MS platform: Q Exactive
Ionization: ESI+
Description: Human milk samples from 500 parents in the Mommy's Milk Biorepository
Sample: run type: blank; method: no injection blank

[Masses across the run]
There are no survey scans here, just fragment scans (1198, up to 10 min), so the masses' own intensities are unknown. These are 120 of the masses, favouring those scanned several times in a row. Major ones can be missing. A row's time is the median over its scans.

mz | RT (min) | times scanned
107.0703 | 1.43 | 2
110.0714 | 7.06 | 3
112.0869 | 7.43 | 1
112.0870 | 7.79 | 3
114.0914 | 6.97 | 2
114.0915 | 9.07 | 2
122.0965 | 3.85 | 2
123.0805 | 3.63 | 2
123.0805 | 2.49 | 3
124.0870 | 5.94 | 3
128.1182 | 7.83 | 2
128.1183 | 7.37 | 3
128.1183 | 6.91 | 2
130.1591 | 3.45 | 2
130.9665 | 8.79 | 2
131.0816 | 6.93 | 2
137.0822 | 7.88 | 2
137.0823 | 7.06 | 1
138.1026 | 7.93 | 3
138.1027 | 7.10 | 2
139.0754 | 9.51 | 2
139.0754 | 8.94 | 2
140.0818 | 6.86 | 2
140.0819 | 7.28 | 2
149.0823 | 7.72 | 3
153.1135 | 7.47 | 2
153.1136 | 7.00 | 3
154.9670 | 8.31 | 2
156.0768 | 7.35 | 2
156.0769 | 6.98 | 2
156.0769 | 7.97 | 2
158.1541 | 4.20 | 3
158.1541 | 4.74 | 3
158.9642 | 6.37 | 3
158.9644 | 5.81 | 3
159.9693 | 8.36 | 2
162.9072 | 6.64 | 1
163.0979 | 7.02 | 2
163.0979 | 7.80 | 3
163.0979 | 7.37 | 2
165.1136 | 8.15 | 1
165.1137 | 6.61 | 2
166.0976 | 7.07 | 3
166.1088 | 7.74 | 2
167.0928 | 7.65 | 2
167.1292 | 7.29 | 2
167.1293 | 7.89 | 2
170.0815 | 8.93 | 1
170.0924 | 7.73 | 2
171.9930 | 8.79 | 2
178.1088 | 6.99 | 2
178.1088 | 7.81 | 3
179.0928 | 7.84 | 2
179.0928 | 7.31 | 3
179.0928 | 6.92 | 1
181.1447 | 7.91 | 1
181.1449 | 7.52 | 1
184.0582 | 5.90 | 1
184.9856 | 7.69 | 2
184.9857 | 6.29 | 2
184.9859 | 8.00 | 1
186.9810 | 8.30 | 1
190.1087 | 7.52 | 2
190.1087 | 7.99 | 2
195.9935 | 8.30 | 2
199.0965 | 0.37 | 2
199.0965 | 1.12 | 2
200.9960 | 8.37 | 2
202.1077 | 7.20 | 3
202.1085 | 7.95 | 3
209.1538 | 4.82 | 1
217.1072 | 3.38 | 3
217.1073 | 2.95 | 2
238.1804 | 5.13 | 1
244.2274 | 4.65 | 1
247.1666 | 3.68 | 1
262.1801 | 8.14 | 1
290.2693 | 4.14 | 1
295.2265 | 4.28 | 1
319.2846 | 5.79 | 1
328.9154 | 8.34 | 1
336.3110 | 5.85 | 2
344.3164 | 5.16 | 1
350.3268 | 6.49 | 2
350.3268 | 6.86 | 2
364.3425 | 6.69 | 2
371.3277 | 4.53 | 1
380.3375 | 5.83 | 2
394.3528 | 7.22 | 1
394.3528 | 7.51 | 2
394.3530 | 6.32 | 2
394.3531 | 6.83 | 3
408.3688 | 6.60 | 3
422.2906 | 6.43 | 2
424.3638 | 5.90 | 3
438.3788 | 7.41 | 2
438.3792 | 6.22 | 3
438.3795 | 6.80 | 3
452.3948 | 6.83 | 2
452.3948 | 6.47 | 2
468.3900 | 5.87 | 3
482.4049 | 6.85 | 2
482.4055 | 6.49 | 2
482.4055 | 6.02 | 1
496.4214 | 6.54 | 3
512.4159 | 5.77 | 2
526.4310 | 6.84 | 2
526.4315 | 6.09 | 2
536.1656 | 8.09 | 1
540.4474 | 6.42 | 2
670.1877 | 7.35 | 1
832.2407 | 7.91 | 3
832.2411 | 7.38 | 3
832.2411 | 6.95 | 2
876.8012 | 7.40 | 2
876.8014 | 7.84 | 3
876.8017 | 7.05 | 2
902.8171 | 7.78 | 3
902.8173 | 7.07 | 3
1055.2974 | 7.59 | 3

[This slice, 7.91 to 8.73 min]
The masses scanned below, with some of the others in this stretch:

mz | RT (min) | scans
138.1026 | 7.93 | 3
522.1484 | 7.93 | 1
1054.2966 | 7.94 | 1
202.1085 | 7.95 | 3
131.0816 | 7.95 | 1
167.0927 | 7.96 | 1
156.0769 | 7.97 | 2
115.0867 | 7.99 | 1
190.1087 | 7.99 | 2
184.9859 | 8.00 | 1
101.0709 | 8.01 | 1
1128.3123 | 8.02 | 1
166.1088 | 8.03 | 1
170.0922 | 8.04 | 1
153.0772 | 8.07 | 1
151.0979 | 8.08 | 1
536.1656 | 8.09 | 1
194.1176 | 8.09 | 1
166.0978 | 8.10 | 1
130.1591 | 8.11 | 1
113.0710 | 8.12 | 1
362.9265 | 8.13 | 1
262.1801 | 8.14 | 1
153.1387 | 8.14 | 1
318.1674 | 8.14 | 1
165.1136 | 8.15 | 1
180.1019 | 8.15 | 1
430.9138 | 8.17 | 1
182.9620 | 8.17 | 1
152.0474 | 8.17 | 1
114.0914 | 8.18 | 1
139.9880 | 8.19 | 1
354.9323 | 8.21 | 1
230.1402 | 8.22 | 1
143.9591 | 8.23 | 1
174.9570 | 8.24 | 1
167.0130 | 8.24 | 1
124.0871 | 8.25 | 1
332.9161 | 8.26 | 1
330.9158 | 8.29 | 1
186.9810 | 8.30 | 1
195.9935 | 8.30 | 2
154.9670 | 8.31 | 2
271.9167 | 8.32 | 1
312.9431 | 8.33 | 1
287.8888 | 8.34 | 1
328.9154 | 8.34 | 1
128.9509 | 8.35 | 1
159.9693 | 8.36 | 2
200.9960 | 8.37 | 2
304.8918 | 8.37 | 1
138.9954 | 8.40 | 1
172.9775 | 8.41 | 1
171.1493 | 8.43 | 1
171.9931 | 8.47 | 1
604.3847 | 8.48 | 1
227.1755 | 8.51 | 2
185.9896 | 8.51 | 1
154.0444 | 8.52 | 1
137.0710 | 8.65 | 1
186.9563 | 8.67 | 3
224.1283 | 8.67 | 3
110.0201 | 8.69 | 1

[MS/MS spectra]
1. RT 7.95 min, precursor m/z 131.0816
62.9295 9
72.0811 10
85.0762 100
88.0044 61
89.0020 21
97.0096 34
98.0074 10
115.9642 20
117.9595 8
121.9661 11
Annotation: The ion is C5H11N2O2+. This scan alone may not settle the call. Much of the strong signal is not assigned to this ion.

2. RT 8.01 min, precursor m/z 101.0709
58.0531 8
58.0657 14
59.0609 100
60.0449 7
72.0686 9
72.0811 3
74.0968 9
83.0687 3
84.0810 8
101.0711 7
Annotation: C4H9N2O+; most likely C4H8N2O as [M+H]+. No structure assigned. (p = 0.82).
Annotated peaks: 101.0711 C4H9N2O+ precursor; 60.0449 C2H6NO+; 59.0609 C2H7N2+; 58.0657 C3H8N+

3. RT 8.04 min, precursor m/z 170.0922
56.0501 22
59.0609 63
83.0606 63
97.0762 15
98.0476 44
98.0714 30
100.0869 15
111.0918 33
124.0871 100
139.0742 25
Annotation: C7H12N3O2+; most likely C7H11N3O2 as [M+H]+. No structure assigned. (p = 0.76).
Annotated peaks: 139.0742 C6H9N3O+•; 124.0871 C6H10N3+; 111.0918 C6H11N2+; 100.0869 C4H10N3+; 98.0714 C4H8N3+; 97.0762 C5H9N2+; 83.0606 C4H7N2+; 59.0609 C2H7N2+; 56.0501 C3H6N+

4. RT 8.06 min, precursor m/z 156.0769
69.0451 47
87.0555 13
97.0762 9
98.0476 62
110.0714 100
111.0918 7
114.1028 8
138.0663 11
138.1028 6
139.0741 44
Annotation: [M+H]+ of C6H9N3O2, probably histidine, NC(Cc1c[nH]cn1)C(=O)O. (p = 0.77).
Annotated peaks: 139.0741 C6H9N3O+•; 138.0663 C6H8N3O+; 110.0714 C5H8N3+ histidine immonium; 97.0762 C5H9N2+; 87.0555 C3H7N2O+; 69.0451 C3H5N2+
Chance of each structure for C6H9N3O2 [M+H]+: histidine, NC(Cc1c[nH]cn1)C(=O)O (0.77); other (0.23)

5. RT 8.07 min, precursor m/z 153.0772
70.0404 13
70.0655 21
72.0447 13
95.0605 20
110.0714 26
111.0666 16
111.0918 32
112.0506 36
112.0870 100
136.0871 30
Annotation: Tentative composition C6H9N4O+. (p = 0.85).
Annotated peaks: 112.0506 C4H6N3O+; 111.0666 C4H7N4+; 110.0714 C5H8N3+; 95.0605 C5H7N2+; 72.0447 C3H6NO+; 70.0655 C4H8N+

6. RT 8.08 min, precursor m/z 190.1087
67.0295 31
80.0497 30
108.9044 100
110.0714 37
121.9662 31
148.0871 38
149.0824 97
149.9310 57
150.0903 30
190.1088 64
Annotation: The ion is C9H12N5+. (p = 0.96).
Annotated peaks: 190.1088 C9H12N5+ precursor; 150.0903 C7H10N4+•; 149.0824 C7H9N4+; 148.0871 C8H10N3+; 110.0714 C5H8N3+; 80.0497 C5H6N+; 67.0295 C3H3N2+

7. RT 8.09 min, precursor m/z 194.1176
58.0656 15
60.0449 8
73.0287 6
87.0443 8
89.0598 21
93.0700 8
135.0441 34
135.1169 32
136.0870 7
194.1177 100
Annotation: The ion is C11H16NO2+. This scan alone may not settle the call. (p = 0.97).
Annotated peaks: 194.1177 C11H16NO2+ precursor; 135.1169 C10H15+; 135.0441 C8H7O2+; 93.0700 C7H9+; 87.0443 C4H7O2+; 73.0287 C3H5O2+; 60.0449 C2H6NO+; 58.0656 C3H8N+

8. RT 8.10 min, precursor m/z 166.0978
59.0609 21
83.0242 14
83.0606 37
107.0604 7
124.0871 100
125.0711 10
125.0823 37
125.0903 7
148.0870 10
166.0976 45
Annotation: C8H12N3O+; most likely C8H11N3O as [M+H]+. No structure assigned. (p = 0.88).
Annotated peaks: 166.0976 C8H12N3O+ precursor; 148.0870 C8H10N3+; 125.0711 C6H9N2O+; 124.0871 C6H10N3+; 107.0604 C6H7N2+; 83.0606 C4H7N2+; 83.0242 C3H3N2O+; 59.0609 C2H7N2+
Chance of each structure for C8H11N3O [M+H]+: N-(2,5-dimethylpyrimidin-4-yl)acetamide, CC(=O)Nc1nc(C)ncc1C (in silico) (0.09); CC(=O)Nc1cnc(C)nc1C (in silico) (0.04); CC(=O)Nc1nc(C)cnc1C (in silico) (0.04); other (0.83)

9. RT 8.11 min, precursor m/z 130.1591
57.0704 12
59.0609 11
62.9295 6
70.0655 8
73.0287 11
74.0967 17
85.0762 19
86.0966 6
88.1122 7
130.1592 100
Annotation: The ion is C8H20N+.

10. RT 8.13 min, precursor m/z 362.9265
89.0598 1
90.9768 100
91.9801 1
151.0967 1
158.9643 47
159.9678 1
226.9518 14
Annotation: Likely salt cluster ion. (p = 0.94)

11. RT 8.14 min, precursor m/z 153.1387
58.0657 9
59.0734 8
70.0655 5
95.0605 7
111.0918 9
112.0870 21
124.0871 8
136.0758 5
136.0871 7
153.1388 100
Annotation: Tentative composition C9H17N2+. (p = 0.87).
Annotated peaks: 153.1388 C9H17N2+ precursor; 111.0918 C6H11N2+; 95.0605 C5H7N2+; 70.0655 C4H8N+; 58.0657 C3H8N+

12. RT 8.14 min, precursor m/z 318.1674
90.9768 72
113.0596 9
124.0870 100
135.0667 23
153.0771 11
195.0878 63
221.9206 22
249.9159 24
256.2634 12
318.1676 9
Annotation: By mass alone: 153.0771 C6H9N4O+, 135.0667 C6H7N4+, 124.0870 C6H10N3+, 113.0596 C6H9O2+.

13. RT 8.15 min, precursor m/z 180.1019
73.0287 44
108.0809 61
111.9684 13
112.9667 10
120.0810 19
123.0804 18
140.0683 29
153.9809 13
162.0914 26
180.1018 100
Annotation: C10H14NO2+; most likely C10H13NO2 as [M+H]+. No structure assigned. (p = 0.90).
Annotated peaks: 180.1018 C10H14NO2+ precursor; 162.0914 C10H12NO+; 123.0804 C8H11O+; 120.0810 C8H10N+; 108.0809 C7H10N+; 73.0287 C3H5O2+
Chance of each structure for C10H13NO2 [M+H]+: 5-(3-hydroxypropionyl)-2,3-dihydro-1H-pyrrolizine, O=C(CCO)c1ccc2n1CCC2 (0.12); 3-hydroxy-N-(4-methylphenyl)propanamide, Cc1ccc(NC(=O)CCO)cc1 (0.04); other (0.84)

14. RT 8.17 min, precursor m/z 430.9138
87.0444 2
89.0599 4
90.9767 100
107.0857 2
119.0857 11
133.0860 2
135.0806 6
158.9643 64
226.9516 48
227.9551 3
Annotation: Likely salt cluster ion. (p = 0.84)

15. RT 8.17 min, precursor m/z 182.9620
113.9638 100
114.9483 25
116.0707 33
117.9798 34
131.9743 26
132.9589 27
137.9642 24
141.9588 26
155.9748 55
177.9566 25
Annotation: Likely inorganic or metal-containing ion. (p = 0.80)

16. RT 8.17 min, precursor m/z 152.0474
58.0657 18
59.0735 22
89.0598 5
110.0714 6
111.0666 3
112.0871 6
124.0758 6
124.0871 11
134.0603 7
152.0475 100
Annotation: The ion is C6H11KNO+. This ion alone may not settle the call.

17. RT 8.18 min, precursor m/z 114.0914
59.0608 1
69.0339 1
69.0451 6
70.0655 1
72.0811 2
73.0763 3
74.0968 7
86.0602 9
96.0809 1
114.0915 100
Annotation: C6H12NO+; most likely C6H11NO as [M+H]+. No structure assigned. (p = 0.78).
Annotated peaks: 114.0915 C6H12NO+ precursor; 96.0809 C6H10N+; 86.0602 C4H8NO+; 72.0811 C4H10N+; 70.0655 C4H8N+; 69.0339 C4H5O+
Chance of each structure for C6H11NO [M+H]+: Caprolactam, OC1=NCCCCC1 (0.23); 4-(ethylamino)but-3-en-2-one, CCNC=CC(C)=O (0.11); 4-iminohexan-2-one, CCC(=N)CC(C)=O (0.08); other (0.58)

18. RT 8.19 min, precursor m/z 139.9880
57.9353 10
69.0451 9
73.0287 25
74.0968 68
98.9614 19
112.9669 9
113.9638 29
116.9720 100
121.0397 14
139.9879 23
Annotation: Likely inorganic or metal-containing ion. This scan alone may not settle the call. (p = 0.78)

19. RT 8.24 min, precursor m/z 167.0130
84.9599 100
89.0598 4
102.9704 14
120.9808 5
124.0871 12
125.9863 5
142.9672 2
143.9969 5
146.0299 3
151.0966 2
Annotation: Likely inorganic or metal-containing ion. (p = 0.80)

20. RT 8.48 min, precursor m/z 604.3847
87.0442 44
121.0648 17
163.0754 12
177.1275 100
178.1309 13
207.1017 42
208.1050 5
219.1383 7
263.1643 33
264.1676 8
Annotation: [M+NH4]+ of C34H50O8, probably Cc1cc(CCC(=O)OCCOCCOCCOC(=O)CCc2cc(C)c(O)c(C(C)(C)C)c2)cc(C(C)(C)C)c1O. (p = 0.85). Likely class: Benzene and substituted derivatives.
Annotated peaks: 263.1643 C16H23O3+ (piece *CCOC(=O)CCc1cc(C)c(O)c(C(C)(C)C)c1); 219.1383 C14H19O2+ (piece *C(=O)CCc1cc(C)c(O)c(C(C)(C)C)c1); 207.1017 C12H15O3+; 177.1275 C12H17O+ (piece *Cc1cc(C)c(O)c(C(C)(C)C)c1); 163.0754 C10H11O2+; 121.0648 C8H9O+; 87.0442 C4H7O2+
Chance of each structure for C34H50O8 [M+NH4]+: Cc1cc(CCC(=O)OCCOCCOCCOC(=O)CCc2cc(C)c(O)c(C(C)(C)C)c2)cc(C(C)(C)C)c1O (0.85); other (0.15)

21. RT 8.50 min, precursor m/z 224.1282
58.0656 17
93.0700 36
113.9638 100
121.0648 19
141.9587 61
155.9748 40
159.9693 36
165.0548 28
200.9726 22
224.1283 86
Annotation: The ion is C12H18NO3+. This scan alone may not settle the call. Much of the strong signal is not assigned to this ion.

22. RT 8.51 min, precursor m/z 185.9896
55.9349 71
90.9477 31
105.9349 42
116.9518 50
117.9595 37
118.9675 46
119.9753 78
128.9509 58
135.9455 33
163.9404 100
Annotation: Likely inorganic or metal-containing ion. (p = 0.80)

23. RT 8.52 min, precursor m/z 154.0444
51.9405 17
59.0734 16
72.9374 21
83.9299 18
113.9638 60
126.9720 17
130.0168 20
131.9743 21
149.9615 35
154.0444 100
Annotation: Likely metal adduct ion. (p = 0.58)

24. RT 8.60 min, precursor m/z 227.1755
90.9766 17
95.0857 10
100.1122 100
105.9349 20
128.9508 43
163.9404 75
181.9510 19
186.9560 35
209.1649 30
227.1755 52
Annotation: Tentative composition C12H23N2O2+. Much of the strong signal is not assigned to this ion.

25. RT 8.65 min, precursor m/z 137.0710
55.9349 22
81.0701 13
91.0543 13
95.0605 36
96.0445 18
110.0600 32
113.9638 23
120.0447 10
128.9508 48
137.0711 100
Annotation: The ion is C7H9N2O+.

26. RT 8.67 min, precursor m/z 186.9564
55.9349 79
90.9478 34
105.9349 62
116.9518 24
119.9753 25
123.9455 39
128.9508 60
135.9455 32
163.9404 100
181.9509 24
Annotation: Likely inorganic or metal-containing ion. (p = 0.80)

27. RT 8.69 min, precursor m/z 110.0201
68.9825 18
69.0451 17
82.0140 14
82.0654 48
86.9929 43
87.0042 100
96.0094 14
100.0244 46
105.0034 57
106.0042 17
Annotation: Likely inorganic or metal-containing ion. (p = 0.65)

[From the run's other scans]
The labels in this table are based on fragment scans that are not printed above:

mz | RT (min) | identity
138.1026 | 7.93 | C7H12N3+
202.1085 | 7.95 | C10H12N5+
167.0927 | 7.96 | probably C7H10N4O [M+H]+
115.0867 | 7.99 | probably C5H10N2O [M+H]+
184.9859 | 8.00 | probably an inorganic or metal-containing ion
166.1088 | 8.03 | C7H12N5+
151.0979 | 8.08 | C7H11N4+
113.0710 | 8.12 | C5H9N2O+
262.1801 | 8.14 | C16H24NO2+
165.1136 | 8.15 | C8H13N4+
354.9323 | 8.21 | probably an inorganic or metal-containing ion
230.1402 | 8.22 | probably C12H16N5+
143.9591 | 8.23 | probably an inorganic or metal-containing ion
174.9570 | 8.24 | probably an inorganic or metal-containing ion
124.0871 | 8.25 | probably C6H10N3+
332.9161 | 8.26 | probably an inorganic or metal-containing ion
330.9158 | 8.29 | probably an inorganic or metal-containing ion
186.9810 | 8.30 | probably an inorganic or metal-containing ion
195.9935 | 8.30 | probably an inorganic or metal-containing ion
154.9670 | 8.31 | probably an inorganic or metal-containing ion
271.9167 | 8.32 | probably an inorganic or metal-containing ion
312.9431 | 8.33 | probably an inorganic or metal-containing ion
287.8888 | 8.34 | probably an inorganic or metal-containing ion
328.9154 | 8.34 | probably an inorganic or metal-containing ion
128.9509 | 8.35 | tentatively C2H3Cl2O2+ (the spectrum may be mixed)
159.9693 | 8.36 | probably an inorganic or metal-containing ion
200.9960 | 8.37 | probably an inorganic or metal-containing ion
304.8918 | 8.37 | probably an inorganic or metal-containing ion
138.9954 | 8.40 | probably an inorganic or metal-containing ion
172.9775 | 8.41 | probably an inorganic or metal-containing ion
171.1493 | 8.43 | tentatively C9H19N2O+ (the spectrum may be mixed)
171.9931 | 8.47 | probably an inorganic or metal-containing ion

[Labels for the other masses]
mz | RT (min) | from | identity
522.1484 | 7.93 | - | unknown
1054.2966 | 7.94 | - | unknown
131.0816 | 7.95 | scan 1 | probably C5H11N2O2+ (the spectrum may be mixed)
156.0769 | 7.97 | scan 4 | likely histidine, C6H9N3O2 [M+H]+
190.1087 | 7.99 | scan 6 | C9H12N5+
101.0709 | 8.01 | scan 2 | probably C4H8N2O [M+H]+
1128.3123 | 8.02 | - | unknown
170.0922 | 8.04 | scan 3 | probably C7H11N3O2 [M+H]+
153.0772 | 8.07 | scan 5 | tentatively C6H9N4O+
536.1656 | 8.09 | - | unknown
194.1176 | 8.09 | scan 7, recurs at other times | probably C11H16NO2+ (perhaps background, or a peak's tail)
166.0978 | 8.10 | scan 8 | probably C8H11N3O [M+H]+
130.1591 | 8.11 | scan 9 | probably C8H20N+
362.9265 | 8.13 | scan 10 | probably a salt cluster ion
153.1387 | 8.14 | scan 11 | tentatively C9H17N2+
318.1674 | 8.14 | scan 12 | unknown
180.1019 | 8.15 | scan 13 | probably C10H13NO2 [M+H]+
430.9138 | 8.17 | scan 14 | probably a salt cluster ion
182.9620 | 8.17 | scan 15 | probably an inorganic or metal-containing ion
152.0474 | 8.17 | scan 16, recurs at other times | probably C6H11KNO+ (perhaps background, or a peak's tail)
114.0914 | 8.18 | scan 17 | probably C6H11NO [M+H]+
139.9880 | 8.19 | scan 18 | probably an inorganic or metal-containing ion
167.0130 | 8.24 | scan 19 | probably an inorganic or metal-containing ion
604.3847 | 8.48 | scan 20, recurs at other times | likely Cc1cc(CCC(=O)OCCOCCOCCOC(=O)CCc2cc(C)c(O)c(C(C)(C)C)c2)cc(C(C)(C)C)c1O, C34H50O8 [M+NH4]+, usually a lab contaminant (perhaps background, or a peak's tail)
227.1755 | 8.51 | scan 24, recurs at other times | tentatively C12H23N2O2+ (the spectrum may be mixed) (perhaps background, or a peak's tail)
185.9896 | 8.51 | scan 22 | probably an inorganic or metal-containing ion
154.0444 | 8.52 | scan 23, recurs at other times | probably a metal adduct ion (perhaps background, or a peak's tail)
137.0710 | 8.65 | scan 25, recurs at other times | probably C7H9N2O+ (perhaps background, or a peak's tail)
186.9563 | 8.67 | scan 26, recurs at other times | probably an inorganic or metal-containing ion (perhaps background, or a peak's tail)
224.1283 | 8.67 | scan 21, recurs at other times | probably C12H18NO3+ (the spectrum may be mixed) (perhaps background, or a peak's tail)
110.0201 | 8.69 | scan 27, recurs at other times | probably an inorganic or metal-containing ion (perhaps background, or a peak's tail)